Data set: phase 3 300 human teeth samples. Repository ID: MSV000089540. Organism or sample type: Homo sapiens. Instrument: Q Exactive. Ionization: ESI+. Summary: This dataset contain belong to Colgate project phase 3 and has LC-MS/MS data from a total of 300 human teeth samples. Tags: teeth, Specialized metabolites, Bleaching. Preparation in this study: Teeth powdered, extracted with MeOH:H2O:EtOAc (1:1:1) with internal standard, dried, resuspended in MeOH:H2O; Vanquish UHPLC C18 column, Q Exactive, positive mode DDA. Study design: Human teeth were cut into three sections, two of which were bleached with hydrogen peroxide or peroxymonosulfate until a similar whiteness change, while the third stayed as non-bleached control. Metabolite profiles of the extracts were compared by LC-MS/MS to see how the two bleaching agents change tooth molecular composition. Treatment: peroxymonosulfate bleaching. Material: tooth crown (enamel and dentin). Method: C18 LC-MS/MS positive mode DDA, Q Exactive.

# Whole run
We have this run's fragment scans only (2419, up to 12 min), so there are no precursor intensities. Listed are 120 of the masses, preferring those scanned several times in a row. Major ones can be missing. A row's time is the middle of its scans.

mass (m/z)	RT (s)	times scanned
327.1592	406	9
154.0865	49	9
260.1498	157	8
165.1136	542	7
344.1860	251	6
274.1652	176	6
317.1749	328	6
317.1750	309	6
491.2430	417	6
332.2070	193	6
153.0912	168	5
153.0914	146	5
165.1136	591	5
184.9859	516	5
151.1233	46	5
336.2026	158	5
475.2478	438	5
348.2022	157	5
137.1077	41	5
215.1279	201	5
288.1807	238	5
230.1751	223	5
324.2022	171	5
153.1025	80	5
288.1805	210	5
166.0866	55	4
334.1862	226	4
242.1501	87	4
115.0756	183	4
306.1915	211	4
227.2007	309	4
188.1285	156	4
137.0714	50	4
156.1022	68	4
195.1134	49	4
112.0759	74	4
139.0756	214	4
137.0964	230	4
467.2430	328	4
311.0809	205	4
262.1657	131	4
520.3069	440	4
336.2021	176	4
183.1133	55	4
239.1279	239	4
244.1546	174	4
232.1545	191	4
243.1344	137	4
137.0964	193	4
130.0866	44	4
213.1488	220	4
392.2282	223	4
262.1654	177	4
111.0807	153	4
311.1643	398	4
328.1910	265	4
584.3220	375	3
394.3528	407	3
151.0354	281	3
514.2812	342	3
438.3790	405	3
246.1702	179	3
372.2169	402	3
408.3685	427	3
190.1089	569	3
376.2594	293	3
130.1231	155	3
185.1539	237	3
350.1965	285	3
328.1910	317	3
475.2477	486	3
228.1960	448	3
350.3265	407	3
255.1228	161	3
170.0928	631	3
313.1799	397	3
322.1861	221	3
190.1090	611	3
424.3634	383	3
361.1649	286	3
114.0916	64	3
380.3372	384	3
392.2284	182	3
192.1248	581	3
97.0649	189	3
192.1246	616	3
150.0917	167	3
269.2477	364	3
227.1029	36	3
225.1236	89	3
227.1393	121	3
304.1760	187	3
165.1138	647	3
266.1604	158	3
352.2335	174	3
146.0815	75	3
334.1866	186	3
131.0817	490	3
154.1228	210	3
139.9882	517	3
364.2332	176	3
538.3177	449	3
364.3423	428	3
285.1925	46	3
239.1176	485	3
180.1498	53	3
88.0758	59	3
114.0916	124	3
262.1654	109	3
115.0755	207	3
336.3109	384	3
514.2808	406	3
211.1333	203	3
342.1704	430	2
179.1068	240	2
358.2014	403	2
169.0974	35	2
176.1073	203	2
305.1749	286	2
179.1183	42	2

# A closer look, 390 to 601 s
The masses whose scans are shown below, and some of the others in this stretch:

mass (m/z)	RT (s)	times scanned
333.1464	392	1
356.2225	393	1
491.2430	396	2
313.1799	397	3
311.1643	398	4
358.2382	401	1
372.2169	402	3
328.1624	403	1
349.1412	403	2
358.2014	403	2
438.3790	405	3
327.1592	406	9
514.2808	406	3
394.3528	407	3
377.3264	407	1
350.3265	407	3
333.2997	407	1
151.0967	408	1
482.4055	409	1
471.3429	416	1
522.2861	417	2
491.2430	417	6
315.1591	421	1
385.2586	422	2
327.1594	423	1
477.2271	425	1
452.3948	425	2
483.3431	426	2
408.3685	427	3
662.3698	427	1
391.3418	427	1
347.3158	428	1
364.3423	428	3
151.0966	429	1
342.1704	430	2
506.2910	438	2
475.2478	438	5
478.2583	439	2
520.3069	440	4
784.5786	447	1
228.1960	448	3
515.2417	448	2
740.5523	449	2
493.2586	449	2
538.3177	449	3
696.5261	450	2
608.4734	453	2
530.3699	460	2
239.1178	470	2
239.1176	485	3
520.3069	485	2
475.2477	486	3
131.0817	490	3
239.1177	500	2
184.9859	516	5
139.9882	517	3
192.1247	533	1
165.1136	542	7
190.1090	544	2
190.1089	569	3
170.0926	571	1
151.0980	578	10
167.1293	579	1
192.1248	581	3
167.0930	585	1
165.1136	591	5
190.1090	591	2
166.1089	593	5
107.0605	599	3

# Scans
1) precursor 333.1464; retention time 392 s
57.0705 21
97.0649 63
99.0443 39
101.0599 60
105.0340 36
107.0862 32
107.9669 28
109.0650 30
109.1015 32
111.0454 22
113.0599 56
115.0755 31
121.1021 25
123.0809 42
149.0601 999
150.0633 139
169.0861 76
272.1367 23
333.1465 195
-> C20H22NaO3+; most likely C20H22O3 as [M+Na]+. No structure assigned. Another ion of the same compound would help confirm this. Estimated probability 0.74.
Peaks: 97.0649 C6H9O+; 101.0599 C5H9O2+; 113.0599 C6H9O2+; 149.0601 C9H9O2+; 169.0861 C9H13O3+; 333.1465 C20H22NaO3+ precursor

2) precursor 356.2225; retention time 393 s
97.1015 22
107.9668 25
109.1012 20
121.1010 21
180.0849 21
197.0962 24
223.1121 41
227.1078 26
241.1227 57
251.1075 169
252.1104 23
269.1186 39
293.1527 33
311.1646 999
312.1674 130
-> Losses from the precursor: C2H7N to 311.1646. Tentative formulas, best first: C22H30NO3+ 0.81. The first would be C22H29NO3 as [M+H]+. If C22H30NO3+: fragments: 311.1646 C20H23O3+, 241.1227 C16H17O2+, 223.1121 C16H15O+.

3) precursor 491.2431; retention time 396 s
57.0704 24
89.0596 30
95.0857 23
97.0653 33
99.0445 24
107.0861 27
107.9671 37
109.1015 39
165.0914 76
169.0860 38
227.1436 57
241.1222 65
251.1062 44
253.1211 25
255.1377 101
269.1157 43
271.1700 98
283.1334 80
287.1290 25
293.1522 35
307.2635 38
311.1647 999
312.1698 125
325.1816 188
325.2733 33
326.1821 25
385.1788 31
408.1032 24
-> Tentative composition C30H35O6+. A better scan would help confirm this. Estimated probability 0.73.
Possible structures for C30H34O6 [M+H]+ (probability): di-O-allylmangostin, C=CCOc1cc2oc3cc(OCC=C)c(OC)c(CC=C(C)C)c3c(=O)c2c(O)c1CC=C(C)C: 0.29; something else: 0.71
Peaks: 165.0914 C10H13O2+; 227.1436 C16H19O+; 241.1222 C16H17O2+; 251.1062 C17H15O2+; 255.1377 C17H19O2+; 271.1700 C18H23O2+; 283.1334 C18H19O3+; 311.1647 C20H23O3+; 325.1816 C21H25O3+

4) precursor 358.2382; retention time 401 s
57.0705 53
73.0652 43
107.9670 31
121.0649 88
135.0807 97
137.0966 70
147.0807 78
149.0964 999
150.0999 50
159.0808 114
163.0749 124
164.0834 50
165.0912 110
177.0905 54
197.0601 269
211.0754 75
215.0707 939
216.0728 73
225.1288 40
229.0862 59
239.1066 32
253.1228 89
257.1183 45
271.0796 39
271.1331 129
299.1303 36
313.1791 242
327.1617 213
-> Tentative composition C22H32NO3+. Estimated probability 0.68.
Peaks: 57.0705 C4H9+; 73.0652 C4H9O+; 121.0649 C8H9O+; 135.0807 C9H11O+; 137.0966 C9H13O+; 147.0807 C10H11O+; 149.0964 C10H13O+; 159.0808 C11H11O+; 163.0749 C10H11O2+; 165.0912 C10H13O2+; 177.0905 C11H13O2+; 215.0707 C13H11O3+; 225.1288 C16H17O+; 229.0862 C14H13O3+; 257.1183 C16H17O3+; 271.1331 C17H19O3+ (C5H13N lost)

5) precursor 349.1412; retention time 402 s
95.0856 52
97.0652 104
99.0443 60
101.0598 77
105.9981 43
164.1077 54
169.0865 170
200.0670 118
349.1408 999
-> Tentative composition C20H22NaO4+. Another ion of the same compound would help confirm this. Estimated probability 0.90.
Peaks: 95.0856 C7H11+; 97.0652 C6H9O+; 99.0443 C5H7O2+; 101.0598 C5H9O2+; 169.0865 C9H13O3+; 349.1408 C20H22NaO4+ precursor

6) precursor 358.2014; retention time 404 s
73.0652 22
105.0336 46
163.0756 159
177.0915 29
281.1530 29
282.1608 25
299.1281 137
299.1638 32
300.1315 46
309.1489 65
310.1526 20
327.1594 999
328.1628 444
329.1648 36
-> Tentative composition C21H28NO4+. Estimated probability 0.62.
Peaks: 105.0336 C7H5O+; 163.0756 C10H11O2+; 299.1281 C18H19O4+ (C3H9N lost); 309.1489 C20H21O3+; 327.1594 C20H23O4+ (CH5N lost)

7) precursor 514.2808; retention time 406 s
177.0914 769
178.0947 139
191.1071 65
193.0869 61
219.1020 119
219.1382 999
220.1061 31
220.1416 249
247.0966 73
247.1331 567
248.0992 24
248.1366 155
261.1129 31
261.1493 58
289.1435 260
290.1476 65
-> Tentative composition C29H40NO7+. Estimated probability 0.60.
Possible structures for C29H36O7 [M+NH4]+ (probability): CCCc1c(OCCCOc2ccc(C(C)=O)c(O)c2CC2CC2)ccc2c1OC(C(=O)OC)CC2: 0.04; C=CCc1c(OCCCOc2ccc3c(c2CCC)OC(C(=O)OC)CC3)ccc(C(C)=O)c1OC: 0.04; CCCc1c(OCCCOc2ccc(C(C)=O)c(OC)c2CC2CC2)ccc2c1OC(C(=O)O)CC2: 0.03; something else: 0.89
Peaks: 177.0914 C11H13O2+; 191.1071 C12H15O2+; 193.0869 C11H13O3+; 219.1020 C13H15O3+; 219.1382 C14H19O2+; 247.0966 C14H15O4+; 247.1331 C15H19O3+; 261.1493 C16H21O3+; 289.1435 C17H21O4+

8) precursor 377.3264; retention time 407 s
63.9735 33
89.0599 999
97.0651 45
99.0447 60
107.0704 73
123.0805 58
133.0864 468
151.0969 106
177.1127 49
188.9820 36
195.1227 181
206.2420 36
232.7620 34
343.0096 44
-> [M+H]+ of C21H44O5; a weak lead is 2-[2-[2-(2-tridecoxyethoxy)ethoxy]ethoxy]ethanol, CCCCCCCCCCCCCOCCOCCOCCOCCO or something close to it. Estimated probability 0.51. Likely class: Organooxygen compounds.
Possible structures for C21H44O5 [M+H]+ (probability): 2-[2-[2-(2-tridecoxyethoxy)ethoxy]ethoxy]ethanol, CCCCCCCCCCCCCOCCOCCOCCOCCO: 0.42; something else: 0.58
Peaks: 97.0651 C6H9O+; 99.0447 C5H7O2+; 107.0704 C4H11O3+; 151.0969 C6H15O4+; 195.1227 C8H19O5+

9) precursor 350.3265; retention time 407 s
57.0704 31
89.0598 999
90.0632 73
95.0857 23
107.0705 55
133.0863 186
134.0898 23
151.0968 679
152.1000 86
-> [M+NH4]+ of C19H40O4; a weak lead is 2-[2-(2-tridecoxyethoxy)ethoxy]ethanol, CCCCCCCCCCCCCOCCOCCOCCO or something close to it. Estimated probability 0.57. Likely class: Organooxygen compounds.
Peaks: 107.0705 C4H11O3+; 151.0968 C6H15O4+

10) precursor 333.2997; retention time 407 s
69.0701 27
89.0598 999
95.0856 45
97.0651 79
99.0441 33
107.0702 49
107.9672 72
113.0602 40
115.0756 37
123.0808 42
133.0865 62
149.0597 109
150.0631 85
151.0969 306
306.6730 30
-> Elutes with scan 9, and together they fit one molecule, C19H40O4, as [M+NH4]+ there and [M+H]+ here. [M+H]+ of C19H40O4; a weak lead is 2-[2-(2-tridecoxyethoxy)ethoxy]ethanol, CCCCCCCCCCCCCOCCOCCOCCO or something close to it. Estimated probability 0.67. Likely class: Organooxygen compounds.
Peaks: 95.0856 C7H11+; 97.0651 C6H9O+; 107.0702 C4H11O3+; 113.0602 C6H9O2+; 151.0969 C6H15O4+

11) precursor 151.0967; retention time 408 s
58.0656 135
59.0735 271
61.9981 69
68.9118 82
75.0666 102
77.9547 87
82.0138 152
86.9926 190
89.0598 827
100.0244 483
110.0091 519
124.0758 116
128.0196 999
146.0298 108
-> Composition C6H15O4+; not identified further. Some main peaks are unassigned, so the spectrum may be mixed.

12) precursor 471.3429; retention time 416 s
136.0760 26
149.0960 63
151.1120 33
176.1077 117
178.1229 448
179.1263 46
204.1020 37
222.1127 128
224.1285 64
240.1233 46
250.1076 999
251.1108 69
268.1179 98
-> Tentative composition C25H47N2O6+. Another ion of the same compound would help confirm this. Estimated probability 0.72.
Peaks: 149.0960 C10H13O+; 176.1077 C11H14NO+; 178.1229 C11H16NO+; 222.1127 C12H16NO3+; 224.1285 C12H18NO3+; 240.1233 C12H18NO4+; 250.1076 C13H16NO4+

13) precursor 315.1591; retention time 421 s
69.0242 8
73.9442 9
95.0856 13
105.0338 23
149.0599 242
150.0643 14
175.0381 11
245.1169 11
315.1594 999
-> Tentative composition C19H23O4+. Estimated probability 0.58.
Peaks: 95.0856 C7H11+; 105.0338 C7H5O+; 149.0599 C9H9O2+; 245.1169 C15H17O3+ (C4H6O lost); 315.1594 C19H23O4+ precursor

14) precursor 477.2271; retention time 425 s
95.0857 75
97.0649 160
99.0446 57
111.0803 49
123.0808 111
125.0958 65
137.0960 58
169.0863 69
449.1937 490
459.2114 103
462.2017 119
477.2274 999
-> Small ions: 137.0960 C9H13O+, 111.0803 C7H11O+, 99.0446 C5H7O2+, 97.0649 C6H9O+, 95.0857 C7H11+.

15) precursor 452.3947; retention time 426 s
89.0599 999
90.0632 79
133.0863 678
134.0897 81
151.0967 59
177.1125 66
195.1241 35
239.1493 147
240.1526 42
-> Likely CCCCCCCCCCCCCCOCCOCCOCCOCCOCCO or a close isomer (C24H50O6, [M+NH4]+). Estimated probability 0.73. Likely class: Organooxygen compounds.
Peaks: 151.0967 C6H15O4+; 239.1493 C10H23O6+

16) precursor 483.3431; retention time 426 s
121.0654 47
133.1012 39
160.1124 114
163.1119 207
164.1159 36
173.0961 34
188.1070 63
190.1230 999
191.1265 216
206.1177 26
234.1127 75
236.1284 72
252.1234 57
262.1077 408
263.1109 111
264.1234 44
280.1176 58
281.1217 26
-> Tentative composition C26H47N2O6+. Another ion of the same compound would help confirm this. Estimated probability 0.74.
Peaks: 121.0654 C8H9O+; 160.1124 C11H14N+; 163.1119 C11H15O+; 188.1070 C12H14NO+; 190.1230 C12H16NO+; 234.1127 C13H16NO3+; 236.1284 C13H18NO3+; 252.1234 C13H18NO4+; 262.1077 C14H16NO4+; 264.1234 C14H18NO4+

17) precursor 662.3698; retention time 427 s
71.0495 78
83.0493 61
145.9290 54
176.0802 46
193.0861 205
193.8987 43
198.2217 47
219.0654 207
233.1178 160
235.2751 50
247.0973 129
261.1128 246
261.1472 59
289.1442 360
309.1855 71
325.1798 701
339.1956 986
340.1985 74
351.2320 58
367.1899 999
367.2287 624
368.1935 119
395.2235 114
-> Tentative formulas, best first: C39H52NO8+ 0.53. If C39H52NO8+: peaks explained: 395.2235 C25H31O4+, 367.2287 C24H31O3+, 367.1899 C23H27O4+, 351.2320 C24H31O2+, 339.1956 C22H27O3+, 325.1798 C21H25O3+, 309.1855 C21H25O2+, 289.1442 C17H21O4+, 261.1128 C15H17O4+, 247.0973 C14H15O4+, 233.1178 C14H17O3+, 219.0654 C12H11O4+, 198.2217 C13H28N+, 193.0861 C11H13O3+, 83.0493 C5H7O+, 71.0495 C4H7O+.

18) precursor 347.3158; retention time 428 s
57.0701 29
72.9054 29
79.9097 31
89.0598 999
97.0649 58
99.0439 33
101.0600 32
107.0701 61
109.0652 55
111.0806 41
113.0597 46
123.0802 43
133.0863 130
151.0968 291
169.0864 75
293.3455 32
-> [M+H]+ of C20H42O4; a weak lead is 2-[2-(2-tetradecoxyethoxy)ethoxy]ethanol, CCCCCCCCCCCCCCOCCOCCOCCO or something close to it. Estimated probability 0.56. Likely class: Organooxygen compounds.
Peaks: 97.0649 C6H9O+; 107.0701 C4H11O3+; 109.0652 C7H9O+; 111.0806 C7H11O+; 113.0597 C6H9O2+; 151.0968 C6H15O4+

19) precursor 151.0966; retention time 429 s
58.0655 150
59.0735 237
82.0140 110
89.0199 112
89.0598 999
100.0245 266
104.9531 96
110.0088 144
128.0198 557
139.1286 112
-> Likely Triethylene glycol, OCCOCCOCCO (C6H14O4, [M+H]+). Some main peaks are unassigned, so the spectrum may be mixed.

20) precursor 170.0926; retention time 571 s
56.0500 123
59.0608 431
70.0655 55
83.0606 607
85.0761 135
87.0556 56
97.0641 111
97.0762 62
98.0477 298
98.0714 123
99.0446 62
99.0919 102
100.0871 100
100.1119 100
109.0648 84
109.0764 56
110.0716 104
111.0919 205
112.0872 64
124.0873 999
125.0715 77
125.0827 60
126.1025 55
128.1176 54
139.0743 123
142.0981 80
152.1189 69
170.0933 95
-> C7H12N3O2+; most likely C7H11N3O2 as [M+H]+. No structure assigned. Estimated probability 0.77.
Peaks: 56.0500 C3H6N+; 59.0608 C2H7N2+; 70.0655 C4H8N+; 83.0606 C4H7N2+ (C3H5NO2 lost); 85.0761 C4H9N2+ (C3H3NO2 lost); 87.0556 C3H7N2O+ (C4H5NO lost); 97.0641 C6H9O+ (CH3N3O lost); 97.0762 C5H9N2+ (C2H3NO2 lost); 98.0714 C4H8N3+ (C3H4O2 lost); 99.0446 C5H7O2+ (C2H5N3 lost); 99.0919 C5H11N2+ (C2HNO2 lost); 100.0871 C4H10N3+ (C3H2O2 lost); 109.0764 C6H9N2+ (CH3NO2 lost); 110.0716 C5H8N3+ (C2H4O2 lost); 111.0919 C6H11N2+ (CHNO2 lost); 112.0872 C5H10N3+ (C2H2O2 lost); 124.0873 C6H10N3+ (CH2O2 lost); 125.0715 C6H9N2O+ (CH3NO lost); 126.1025 C6H12N3+ (CO2 lost); 139.0743 C6H9N3O+•; 142.0981 C6H12N3O+ (CO lost); 170.0933 C7H12N3O2+ precursor

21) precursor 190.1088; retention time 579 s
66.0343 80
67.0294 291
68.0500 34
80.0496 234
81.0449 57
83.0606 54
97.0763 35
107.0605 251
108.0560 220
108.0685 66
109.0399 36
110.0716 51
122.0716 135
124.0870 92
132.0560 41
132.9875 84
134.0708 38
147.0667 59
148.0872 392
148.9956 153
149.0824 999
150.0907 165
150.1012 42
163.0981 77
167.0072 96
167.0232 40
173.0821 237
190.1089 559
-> Composition C9H12N5+; not identified further. Estimated probability 0.99.
Peaks: 66.0343 C4H4N+; 67.0294 C3H3N2+; 80.0496 C5H6N+; 81.0449 C4H5N2+; 83.0606 C4H7N2+; 107.0605 C6H7N2+ (C3H5N3 lost); 108.0560 C5H6N3+ (C4H6N2 lost); 110.0716 C5H8N3+ (C4H4N2 lost); 122.0716 C6H8N3+ (C3H4N2 lost); 124.0870 C6H10N3+ (C3H2N2 lost); 132.0560 C7H6N3+ (C2H6N2 lost); 147.0667 C7H7N4+ (C2H5N lost); 148.0872 C8H10N3+ (CH2N2 lost); 149.0824 C7H9N4+ (C2H3N lost); 150.0907 C7H10N4+•; 163.0981 C8H11N4+ (HCN lost); 173.0821 C9H9N4+ (NH3 lost); 190.1089 C9H12N5+ precursor

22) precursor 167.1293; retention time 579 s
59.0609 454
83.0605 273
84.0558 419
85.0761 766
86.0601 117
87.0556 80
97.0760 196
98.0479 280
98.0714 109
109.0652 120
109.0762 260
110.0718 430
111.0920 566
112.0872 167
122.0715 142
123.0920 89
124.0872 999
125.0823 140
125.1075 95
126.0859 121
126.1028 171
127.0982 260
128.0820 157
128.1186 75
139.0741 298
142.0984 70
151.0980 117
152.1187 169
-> Composition C8H15N4+; not identified further. Estimated probability 0.91.
Peaks: 59.0609 C2H7N2+; 83.0605 C4H7N2+ (C4H8N2 lost); 84.0558 C3H6N3+ (C5H9N lost); 85.0761 C4H9N2+ (C4H6N2 lost); 97.0760 C5H9N2+ (C3H6N2 lost); 98.0714 C4H8N3+ (C4H7N lost); 109.0762 C6H9N2+ (C2H6N2 lost); 110.0718 C5H8N3+ (C3H7N lost); 111.0920 C6H11N2+ (C2H4N2 lost); 112.0872 C5H10N3+ (C3H5N lost); 122.0715 C6H8N3+ (C2H7N lost); 124.0872 C6H10N3+ (C2H5N lost); 125.0823 C5H9N4+ (C3H6 lost); 125.1075 C7H13N2+ (CH2N2 lost); 126.1028 C6H12N3+ (C2H3N lost); 127.0982 C5H11N4+ (C3H4 lost); 128.1186 C6H14N3+ (C2HN lost); 151.0980 C7H11N4+ (CH4 lost)

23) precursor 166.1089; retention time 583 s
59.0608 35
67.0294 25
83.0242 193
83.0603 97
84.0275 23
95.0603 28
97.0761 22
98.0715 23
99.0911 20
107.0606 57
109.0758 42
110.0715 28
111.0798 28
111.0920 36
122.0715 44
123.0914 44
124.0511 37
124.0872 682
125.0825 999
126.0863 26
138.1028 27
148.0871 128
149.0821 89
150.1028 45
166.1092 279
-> Composition C7H12N5+; not identified further. Estimated probability 1.00.
Peaks: 83.0603 C4H7N2+ (C3H5N3 lost); 107.0606 C6H7N2+ (CH5N3 lost); 109.0758 C6H9N2+ (CH3N3 lost); 122.0715 C6H8N3+ (CH4N2 lost); 124.0872 C6H10N3+ (CH2N2 lost); 125.0825 C5H9N4+ (C2H3N lost); 149.0821 C7H9N4+ (NH3 lost); 166.1092 C7H12N5+ precursor

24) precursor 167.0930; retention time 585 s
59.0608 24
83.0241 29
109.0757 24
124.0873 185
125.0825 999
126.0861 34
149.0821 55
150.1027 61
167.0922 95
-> Composition C7H11N4O+; not identified further. Estimated probability 0.98. Likely class: Organonitrogen compounds.
Peaks: 124.0873 C6H10N3+ (HNCO lost); 125.0825 C5H9N4+ (C2H2O lost); 149.0821 C7H9N4+ (H2O lost); 167.0922 C7H11N4O+ precursor

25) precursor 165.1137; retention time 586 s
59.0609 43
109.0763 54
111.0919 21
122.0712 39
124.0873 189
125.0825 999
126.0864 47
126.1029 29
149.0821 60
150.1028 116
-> Composition C8H13N4+; not identified further. Estimated probability 0.95.
Peaks: 59.0609 C2H7N2+; 109.0763 C6H9N2+ (C2H4N2 lost); 124.0873 C6H10N3+ (C2H3N lost); 125.0825 C5H9N4+ (C3H4 lost); 149.0821 C7H9N4+ (CH4 lost)

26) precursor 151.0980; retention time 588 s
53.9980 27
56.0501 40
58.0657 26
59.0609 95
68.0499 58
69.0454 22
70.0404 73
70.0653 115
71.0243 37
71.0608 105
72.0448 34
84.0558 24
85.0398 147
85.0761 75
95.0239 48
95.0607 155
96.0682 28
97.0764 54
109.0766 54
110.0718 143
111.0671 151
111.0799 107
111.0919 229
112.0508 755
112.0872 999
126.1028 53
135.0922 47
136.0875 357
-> Composition C7H11N4+; not identified further. Estimated probability 0.98.
Peaks: 59.0609 C2H7N2+ (C5H4N2 lost); 68.0499 C4H6N+ (C3H5N3 lost); 70.0653 C4H8N+ (C3H3N3 lost); 71.0608 C3H7N2+ (C4H4N2 lost); 85.0761 C4H9N2+ (C3H2N2 lost); 95.0607 C5H7N2+ (C2H4N2 lost); 97.0764 C5H9N2+ (C2H2N2 lost); 109.0766 C6H9N2+ (CH2N2 lost); 110.0718 C5H8N3+ (C2H3N lost); 111.0671 C4H7N4+ (C3H4 lost); 111.0919 C6H11N2+ (CN2 lost); 112.0872 C5H10N3+ (C2HN lost)

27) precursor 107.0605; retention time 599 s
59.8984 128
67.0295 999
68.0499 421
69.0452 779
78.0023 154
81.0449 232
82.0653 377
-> Composition C6H7N2+; not identified further. Estimated probability 0.98.
Peaks: 67.0295 C3H3N2+ (C3H4 lost); 68.0499 C4H6N+ (C2HN lost); 69.0452 C3H5N2+ (C3H2 lost); 81.0449 C4H5N2+ (C2H2 lost)

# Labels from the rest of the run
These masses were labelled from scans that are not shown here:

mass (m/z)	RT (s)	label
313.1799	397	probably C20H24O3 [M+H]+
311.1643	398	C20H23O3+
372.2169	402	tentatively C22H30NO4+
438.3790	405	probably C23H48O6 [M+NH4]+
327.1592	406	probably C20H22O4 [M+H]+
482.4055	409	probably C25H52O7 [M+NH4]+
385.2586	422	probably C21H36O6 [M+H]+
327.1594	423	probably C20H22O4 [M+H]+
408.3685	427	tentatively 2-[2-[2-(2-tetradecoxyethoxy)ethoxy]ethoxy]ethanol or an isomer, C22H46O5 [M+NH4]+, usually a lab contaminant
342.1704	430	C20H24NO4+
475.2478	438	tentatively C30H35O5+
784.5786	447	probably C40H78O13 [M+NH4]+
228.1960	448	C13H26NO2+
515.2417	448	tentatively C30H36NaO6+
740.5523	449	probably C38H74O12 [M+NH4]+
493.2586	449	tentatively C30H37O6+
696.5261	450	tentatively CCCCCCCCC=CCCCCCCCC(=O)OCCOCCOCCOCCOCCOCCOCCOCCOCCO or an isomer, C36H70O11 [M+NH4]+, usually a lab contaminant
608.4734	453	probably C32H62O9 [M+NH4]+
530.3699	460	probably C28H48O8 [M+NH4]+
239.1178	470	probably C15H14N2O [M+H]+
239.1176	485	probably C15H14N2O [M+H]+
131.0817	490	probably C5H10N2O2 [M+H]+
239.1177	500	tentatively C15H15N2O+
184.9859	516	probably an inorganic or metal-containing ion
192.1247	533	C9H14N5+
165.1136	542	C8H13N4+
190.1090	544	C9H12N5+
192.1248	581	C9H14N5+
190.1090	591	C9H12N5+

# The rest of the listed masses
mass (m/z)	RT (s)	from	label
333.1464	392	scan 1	probably C20H22O3 [M+Na]+
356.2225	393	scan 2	no label
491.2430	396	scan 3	tentatively C30H35O6+
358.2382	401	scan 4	tentatively C22H32NO3+
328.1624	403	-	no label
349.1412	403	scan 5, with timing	probably [M+Na]+ of the molecule that gives 327.1592 (C20H22O4)
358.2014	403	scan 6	tentatively C21H28NO4+
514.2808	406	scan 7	tentatively C29H40NO7+
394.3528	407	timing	probably [M+NH4]+ of the molecule that gives 377.3264 (C21H44O5), usually a lab contaminant
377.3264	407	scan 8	tentatively 2-[2-[2-(2-tridecoxyethoxy)ethoxy]ethoxy]ethanol or an isomer, C21H44O5 [M+H]+, usually a lab contaminant
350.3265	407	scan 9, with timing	probably [M+NH4]+ of the molecule that gives 333.2997 (tentatively 2-[2-(2-tridecoxyethoxy)ethoxy]ethanol or an isomer), usually a lab contaminant
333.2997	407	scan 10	tentatively 2-[2-(2-tridecoxyethoxy)ethoxy]ethanol or an isomer, C19H40O4 [M+H]+, usually a lab contaminant
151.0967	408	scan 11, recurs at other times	probably C6H15O4+ (the spectrum may be mixed) (perhaps background, or a peak's tail)
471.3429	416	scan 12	tentatively C25H47N2O6+
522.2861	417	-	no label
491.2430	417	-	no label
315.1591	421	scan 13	tentatively C19H23O4+
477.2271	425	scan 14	no label
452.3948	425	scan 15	likely CCCCCCCCCCCCCCOCCOCCOCCOCCOCCO or an isomer, C24H50O6 [M+NH4]+, usually a lab contaminant
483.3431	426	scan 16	tentatively C26H47N2O6+
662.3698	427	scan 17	no label
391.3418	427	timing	probably [M+H]+ of the molecule that gives 408.3685 (C22H46O5), usually a lab contaminant
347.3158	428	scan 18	tentatively 2-[2-(2-tetradecoxyethoxy)ethoxy]ethanol or an isomer, C20H42O4 [M+H]+, usually a lab contaminant
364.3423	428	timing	probably [M+NH4]+ of the molecule that gives 347.3158 (tentatively 2-[2-(2-tetradecoxyethoxy)ethoxy]ethanol or an isomer), usually a lab contaminant
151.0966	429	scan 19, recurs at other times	likely Triethylene glycol, C6H14O4 [M+H]+ (the spectrum may be mixed), usually a lab contaminant (perhaps background, or a peak's tail)
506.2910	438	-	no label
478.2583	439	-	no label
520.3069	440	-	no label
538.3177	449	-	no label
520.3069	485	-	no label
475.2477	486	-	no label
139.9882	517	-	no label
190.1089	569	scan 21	C9H12N5+
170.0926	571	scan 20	probably C7H11N3O2 [M+H]+
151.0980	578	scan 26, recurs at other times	C7H11N4+ (perhaps background, or a peak's tail)
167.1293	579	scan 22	C8H15N4+
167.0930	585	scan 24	C7H11N4O+
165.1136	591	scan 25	C8H13N4+
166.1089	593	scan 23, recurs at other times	C7H12N5+ (perhaps background, or a peak's tail)
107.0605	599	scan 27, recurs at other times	C6H7N2+ (perhaps background, or a peak's tail)

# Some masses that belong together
- At 406 s, 2 masses probably come from one molecule, C20H22O4: 327.1592 [M+H]+ and 349.1412 [M+Na]+.
- At 407 s, 2 masses probably come from one molecule, tentatively 2-[2-[2-(2-tridecoxyethoxy)ethoxy]ethoxy]ethanol or an isomer (C21H44O5), usually a lab contaminant: 377.3264 [M+H]+ and 394.3528 [M+NH4]+.
- At 407 s, 2 masses probably come from one molecule, tentatively 2-[2-(2-tridecoxyethoxy)ethoxy]ethanol or an isomer (C19H40O4), usually a lab contaminant: 333.2997 [M+H]+ and 350.3265 [M+NH4]+.
- At 427 s, 2 masses probably come from one molecule, tentatively 2-[2-[2-(2-tetradecoxyethoxy)ethoxy]ethoxy]ethanol or an isomer (C22H46O5), usually a lab contaminant: 408.3685 [M+NH4]+ and 391.3418 [M+H]+.
- At 428 s, 2 masses probably come from one molecule, tentatively 2-[2-(2-tetradecoxyethoxy)ethoxy]ethanol or an isomer (C20H42O4), usually a lab contaminant: 347.3158 [M+H]+ and 364.3423 [M+NH4]+.